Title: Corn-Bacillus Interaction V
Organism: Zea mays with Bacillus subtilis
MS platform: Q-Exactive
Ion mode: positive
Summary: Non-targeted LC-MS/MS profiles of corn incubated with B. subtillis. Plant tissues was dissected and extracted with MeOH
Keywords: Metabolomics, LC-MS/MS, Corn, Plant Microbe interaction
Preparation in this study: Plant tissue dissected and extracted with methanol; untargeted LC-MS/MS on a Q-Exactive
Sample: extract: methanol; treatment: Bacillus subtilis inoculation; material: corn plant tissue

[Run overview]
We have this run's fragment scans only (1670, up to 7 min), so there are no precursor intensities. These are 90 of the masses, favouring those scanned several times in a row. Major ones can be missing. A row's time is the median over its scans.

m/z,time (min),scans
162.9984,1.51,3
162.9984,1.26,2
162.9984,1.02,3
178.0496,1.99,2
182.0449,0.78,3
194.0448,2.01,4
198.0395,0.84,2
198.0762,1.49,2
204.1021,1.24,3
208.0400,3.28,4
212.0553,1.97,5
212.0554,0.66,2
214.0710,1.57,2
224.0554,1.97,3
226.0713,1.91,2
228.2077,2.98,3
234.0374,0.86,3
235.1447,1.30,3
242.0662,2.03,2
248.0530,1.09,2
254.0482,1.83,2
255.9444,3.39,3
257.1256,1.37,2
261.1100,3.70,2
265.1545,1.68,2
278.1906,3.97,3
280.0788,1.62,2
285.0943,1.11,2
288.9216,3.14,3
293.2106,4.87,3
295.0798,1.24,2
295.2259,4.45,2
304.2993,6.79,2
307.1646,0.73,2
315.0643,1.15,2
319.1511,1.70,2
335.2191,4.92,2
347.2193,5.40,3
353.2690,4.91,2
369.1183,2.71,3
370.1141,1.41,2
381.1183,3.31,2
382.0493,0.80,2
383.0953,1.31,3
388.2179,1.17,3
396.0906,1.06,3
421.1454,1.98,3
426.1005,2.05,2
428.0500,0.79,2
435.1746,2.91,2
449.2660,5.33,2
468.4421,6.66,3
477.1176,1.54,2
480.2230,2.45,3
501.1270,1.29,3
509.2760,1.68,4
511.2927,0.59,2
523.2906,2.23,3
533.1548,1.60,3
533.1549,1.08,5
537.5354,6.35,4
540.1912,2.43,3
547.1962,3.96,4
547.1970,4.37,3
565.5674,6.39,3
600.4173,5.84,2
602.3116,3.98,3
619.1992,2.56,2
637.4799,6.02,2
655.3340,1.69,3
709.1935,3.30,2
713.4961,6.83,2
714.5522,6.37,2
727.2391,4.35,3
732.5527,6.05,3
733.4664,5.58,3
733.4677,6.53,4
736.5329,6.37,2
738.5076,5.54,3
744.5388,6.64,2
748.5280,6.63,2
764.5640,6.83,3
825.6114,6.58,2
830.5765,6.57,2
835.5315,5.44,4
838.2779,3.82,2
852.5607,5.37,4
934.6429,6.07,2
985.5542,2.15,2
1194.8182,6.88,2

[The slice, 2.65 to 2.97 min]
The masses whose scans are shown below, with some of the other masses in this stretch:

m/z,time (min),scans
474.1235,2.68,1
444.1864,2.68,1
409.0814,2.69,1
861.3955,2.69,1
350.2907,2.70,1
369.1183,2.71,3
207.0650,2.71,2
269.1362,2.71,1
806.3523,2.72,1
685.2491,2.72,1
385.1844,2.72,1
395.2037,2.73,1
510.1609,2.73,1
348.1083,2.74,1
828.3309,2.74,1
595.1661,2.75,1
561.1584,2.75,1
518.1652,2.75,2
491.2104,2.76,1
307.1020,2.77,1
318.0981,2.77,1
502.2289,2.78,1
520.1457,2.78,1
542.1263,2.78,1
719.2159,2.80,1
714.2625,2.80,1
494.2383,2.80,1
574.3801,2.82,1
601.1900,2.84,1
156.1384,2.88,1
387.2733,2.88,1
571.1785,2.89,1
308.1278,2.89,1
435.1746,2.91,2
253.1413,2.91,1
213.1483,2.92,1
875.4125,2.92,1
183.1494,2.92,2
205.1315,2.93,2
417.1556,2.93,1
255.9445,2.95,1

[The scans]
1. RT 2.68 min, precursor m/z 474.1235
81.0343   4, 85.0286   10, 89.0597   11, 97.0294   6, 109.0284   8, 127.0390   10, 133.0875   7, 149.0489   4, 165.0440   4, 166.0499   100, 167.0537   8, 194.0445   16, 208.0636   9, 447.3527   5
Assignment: Best ion formula, uncertain: C19H24NO13+. Another ion of the same compound would help confirm this. Estimated probability 0.66.
Peak formulas, by exact mass:
  81.0343 C5H5O+
  85.0286 C4H5O2+
  89.0597 C4H9O2+
  109.0284 C6H5O2+
  127.0390 C6H7O3+
  166.0499 C8H8NO3+
  194.0445 C9H8NO4+

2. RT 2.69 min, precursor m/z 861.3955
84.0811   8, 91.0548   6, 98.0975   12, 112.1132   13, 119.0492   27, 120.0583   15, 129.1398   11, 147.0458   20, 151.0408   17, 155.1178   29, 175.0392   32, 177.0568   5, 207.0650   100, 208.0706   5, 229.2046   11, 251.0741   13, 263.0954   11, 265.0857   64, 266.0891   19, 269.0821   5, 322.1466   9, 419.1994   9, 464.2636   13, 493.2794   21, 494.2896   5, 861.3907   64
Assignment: Fragments with one fitting formula: 155.1178 C8H15N2O+, 91.0548 C7H7+, 84.0811 C5H10N+.

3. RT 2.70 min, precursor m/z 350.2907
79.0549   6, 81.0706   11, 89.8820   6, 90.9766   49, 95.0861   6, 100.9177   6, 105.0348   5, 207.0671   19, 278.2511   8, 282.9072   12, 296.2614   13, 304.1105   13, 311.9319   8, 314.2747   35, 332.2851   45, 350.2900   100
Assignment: The ion is C18H40NO5+. This scan alone may not settle the call.

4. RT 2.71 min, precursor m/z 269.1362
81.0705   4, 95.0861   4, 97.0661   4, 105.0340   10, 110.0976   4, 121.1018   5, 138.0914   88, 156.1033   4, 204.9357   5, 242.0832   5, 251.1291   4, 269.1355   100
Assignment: Fragments with one fitting formula: 138.0914 C8H12NO+.

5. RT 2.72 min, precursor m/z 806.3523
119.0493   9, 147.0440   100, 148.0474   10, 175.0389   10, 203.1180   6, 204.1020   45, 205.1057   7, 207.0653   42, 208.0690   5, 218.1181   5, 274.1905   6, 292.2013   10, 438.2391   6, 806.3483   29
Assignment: C42H52N3O13+; most likely C42H51N3O13 as [M+H]+. No structure assigned. Estimated probability 0.88.
Peak formulas, by exact mass:
  119.0493 C8H7O+
  147.0440 C9H7O2+
  175.0389 C10H7O3+
  203.1180 C12H15N2O+
  204.1020 C12H14NO2+
  207.0653 C11H11O4+
  218.1181 C13H16NO2+
  274.1905 C16H24N3O+
  292.2013 C16H26N3O2+
  438.2391 C25H32N3O4+
  806.3483 C42H52N3O13+ precursor

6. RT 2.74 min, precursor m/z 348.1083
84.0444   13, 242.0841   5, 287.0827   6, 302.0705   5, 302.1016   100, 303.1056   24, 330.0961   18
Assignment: The ion is C17H18NO7+. This scan alone may not settle the call. Estimated probability 0.96.
Peak formulas, by exact mass:
  84.0444 C4H6NO+
  302.1016 C16H16NO5+ (CH2O2 lost)
  330.0961 C17H16NO6+ (H2O lost)

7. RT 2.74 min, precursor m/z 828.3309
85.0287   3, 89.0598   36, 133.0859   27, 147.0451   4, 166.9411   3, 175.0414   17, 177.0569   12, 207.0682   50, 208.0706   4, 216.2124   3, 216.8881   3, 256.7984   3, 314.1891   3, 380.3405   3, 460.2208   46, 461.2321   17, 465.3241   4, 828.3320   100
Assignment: Comes out with scan 5, and together they fit one molecule, C42H51N3O13, as [M+H]+ there and [M+Na]+ here. The ion is then C42H51N3NaO13+.
Peak formulas, by exact mass:
  85.0287 C4H5O2+
  89.0598 C4H9O2+
  133.0859 C6H13O3+
  177.0569 C13H7N+•
  207.0682 C14H9NO+•
  460.2208 C25H31N3NaO4+
  461.2321 C29H33O5+
  465.3241 C31H42N2Na+
  828.3320 C42H51N3NaO13+ precursor

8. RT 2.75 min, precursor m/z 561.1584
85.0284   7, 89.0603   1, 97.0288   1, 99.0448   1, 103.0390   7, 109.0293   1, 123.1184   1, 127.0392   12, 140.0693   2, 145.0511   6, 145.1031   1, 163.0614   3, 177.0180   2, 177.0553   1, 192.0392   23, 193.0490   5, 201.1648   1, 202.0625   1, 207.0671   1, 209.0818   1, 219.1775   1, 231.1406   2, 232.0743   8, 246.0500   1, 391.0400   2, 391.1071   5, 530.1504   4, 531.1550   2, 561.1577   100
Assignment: Fragments with one fitting formula: 145.0511 C7H5N4+, 127.0392 C6H7O3+, 103.0390 C4H7O3+, 97.0288 C5H5O2+, 89.0603 C4H9O2+, 85.0284 C4H5O2+.

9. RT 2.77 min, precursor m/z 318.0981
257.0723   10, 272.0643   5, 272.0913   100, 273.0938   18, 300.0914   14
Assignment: Formula candidates: C16H16NO6+, score 0.84. If right, neutral C16H15NO6, [M+H]+.

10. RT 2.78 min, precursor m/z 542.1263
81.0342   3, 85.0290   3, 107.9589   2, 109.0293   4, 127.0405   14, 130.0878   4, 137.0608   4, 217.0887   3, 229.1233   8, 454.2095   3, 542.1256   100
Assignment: The ion is C24H25NNaO12+. Another ion of the same compound would help confirm this.

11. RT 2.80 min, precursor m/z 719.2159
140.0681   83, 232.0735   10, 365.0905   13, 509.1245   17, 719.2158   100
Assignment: The ion is C32H40NaO17+. This scan alone may not settle the call.

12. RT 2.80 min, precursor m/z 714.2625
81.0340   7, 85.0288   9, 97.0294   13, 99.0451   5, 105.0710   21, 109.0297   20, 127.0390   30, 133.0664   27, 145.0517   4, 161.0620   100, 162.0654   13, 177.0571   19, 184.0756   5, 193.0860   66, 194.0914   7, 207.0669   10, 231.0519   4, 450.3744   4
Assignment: Best ion formula, uncertain: C32H44NO17+. Another ion of the same compound would help confirm this.

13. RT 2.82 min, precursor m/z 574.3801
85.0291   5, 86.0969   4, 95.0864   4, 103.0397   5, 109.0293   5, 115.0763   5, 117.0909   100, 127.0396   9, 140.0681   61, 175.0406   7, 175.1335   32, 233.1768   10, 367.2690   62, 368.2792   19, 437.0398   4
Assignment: Best ion formula, uncertain: C26H56NO12+. Another ion of the same compound would help confirm this. Estimated probability 0.58.
Peak formulas, by exact mass:
  85.0291 C4H5O2+
  86.0969 C5H12N+
  95.0864 C7H11+
  103.0397 C4H7O3+
  109.0293 C6H5O2+
  115.0763 C6H11O2+
  117.0909 C6H13O2+
  127.0396 C6H7O3+
  175.1335 C9H19O3+
  367.2690 C18H39O7+

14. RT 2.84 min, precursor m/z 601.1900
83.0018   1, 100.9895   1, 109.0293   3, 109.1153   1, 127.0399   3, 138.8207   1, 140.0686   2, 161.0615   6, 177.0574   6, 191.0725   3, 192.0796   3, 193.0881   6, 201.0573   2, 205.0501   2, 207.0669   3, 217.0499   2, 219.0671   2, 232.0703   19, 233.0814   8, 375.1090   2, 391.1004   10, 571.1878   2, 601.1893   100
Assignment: C28H34NaO13+; most likely C28H34O13 as [M+Na]+. No structure assigned. This scan alone may not settle the call. Estimated probability 0.86.
Possible structures for C28H34O13 [M+Na]+ (probability):
  COc1cc(C=CC(=O)OCC2OC(Oc3c(OC)cc(C=CCO)cc3OC)C(O)C(O)C2O)cc(OC)c1O (in silico), p=0.17
  other, p=0.83
Peak formulas, by exact mass:
  109.0293 C6H5O2+
  127.0399 C6H7O3+
  205.0501 C11H9O4+
  217.0499 C12H9O4+
  232.0703 C11H13NaO4+•
  233.0814 C13H13O4+
  391.1004 C17H20NaO9+
  601.1893 C28H34NaO13+ precursor

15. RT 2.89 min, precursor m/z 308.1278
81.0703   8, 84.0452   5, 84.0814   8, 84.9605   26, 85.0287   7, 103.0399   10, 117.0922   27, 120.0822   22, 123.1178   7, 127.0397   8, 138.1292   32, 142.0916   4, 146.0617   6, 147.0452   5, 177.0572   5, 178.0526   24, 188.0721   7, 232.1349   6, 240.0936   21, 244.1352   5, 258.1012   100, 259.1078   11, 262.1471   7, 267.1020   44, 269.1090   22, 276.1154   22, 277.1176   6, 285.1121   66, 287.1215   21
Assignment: Fragments with one fitting formula: 85.0287 C4H5O2+, 84.0814 C5H10N+, 81.0703 C6H9+.

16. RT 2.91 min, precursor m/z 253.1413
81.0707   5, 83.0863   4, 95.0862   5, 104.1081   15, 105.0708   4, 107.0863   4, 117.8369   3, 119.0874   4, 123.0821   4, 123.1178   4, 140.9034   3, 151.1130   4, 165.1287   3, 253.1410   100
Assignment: Best ion formula, uncertain: C12H22NaO4+. This scan alone may not settle the call.

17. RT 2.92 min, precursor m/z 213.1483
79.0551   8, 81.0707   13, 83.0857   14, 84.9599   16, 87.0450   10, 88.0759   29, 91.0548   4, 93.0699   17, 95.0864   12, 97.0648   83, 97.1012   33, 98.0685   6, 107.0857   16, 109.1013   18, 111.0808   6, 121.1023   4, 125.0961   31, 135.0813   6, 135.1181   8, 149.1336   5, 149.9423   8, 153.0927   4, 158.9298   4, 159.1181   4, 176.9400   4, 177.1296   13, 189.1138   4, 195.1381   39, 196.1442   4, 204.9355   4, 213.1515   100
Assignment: Mass differences fit H2O to 195.1381. Fragments with one fitting formula: 125.0961 C8H13O+, 111.0808 C7H11O+, 109.1013 C8H13+, 107.0857 C8H11+, 97.1012 C7H13+, 97.0648 C6H9O+, 93.0699 C7H9+, 83.0857 C6H11+.

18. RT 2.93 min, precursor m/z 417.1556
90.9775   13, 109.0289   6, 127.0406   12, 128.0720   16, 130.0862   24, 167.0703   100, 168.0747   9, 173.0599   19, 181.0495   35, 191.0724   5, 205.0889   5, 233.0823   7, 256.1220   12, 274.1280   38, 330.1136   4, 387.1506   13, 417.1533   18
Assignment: Best ion formula, uncertain: C22H25O8+. Estimated probability 0.68.
Peak formulas, by exact mass:
  109.0289 C6H5O2+
  167.0703 C9H11O3+
  173.0599 C11H9O2+
  181.0495 C9H9O4+
  417.1533 C22H25O8+ precursor

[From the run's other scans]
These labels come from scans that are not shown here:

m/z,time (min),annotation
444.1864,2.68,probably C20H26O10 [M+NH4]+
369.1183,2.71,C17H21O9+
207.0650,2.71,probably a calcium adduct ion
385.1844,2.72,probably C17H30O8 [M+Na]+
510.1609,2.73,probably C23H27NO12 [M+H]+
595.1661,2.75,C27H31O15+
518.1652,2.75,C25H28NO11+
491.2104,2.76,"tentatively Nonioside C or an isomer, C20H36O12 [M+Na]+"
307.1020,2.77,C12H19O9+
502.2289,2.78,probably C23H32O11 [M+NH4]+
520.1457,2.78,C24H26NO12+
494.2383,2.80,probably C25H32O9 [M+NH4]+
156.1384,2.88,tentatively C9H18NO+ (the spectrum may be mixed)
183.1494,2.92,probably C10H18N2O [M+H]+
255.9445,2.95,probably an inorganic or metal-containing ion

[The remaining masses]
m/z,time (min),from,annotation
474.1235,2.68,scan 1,tentatively C19H24NO13+
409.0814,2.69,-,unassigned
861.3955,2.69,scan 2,unassigned
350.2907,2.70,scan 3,probably C18H40NO5+
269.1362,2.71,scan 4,unassigned
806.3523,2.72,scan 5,probably C42H51N3O13 [M+H]+
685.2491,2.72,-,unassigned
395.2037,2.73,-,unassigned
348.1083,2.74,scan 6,probably C17H18NO7+
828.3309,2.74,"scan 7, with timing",probably [M+Na]+ of the molecule that gives 806.3523 (C42H51N3O13)
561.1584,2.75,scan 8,unassigned
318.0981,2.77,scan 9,unassigned
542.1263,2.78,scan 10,probably C24H25NNaO12+
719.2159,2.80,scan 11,probably C32H40NaO17+
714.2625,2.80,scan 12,tentatively C32H44NO17+
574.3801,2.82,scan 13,tentatively C26H56NO12+
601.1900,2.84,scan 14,probably C28H34O13 [M+Na]+
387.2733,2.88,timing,probably [2M+Na]+ of the molecule that gives 183.1494 (C10H18N2O)
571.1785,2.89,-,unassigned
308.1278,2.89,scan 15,unassigned
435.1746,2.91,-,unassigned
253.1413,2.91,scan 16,tentatively C12H22NaO4+
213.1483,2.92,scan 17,unassigned
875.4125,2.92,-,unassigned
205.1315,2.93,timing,probably [M+Na]+ of the molecule that gives 183.1494 (C10H18N2O)
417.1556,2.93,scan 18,tentatively C22H25O8+

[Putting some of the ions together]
- At 2.72 min, 2 masses probably come from one molecule, C42H51N3O13: 806.3523 [M+H]+ and 828.3309 [M+Na]+.
- At 2.92 min, 3 masses probably come from one molecule, C10H18N2O: 183.1494 [M+H]+, 205.1315 [M+Na]+ and 387.2733 [2M+Na]+.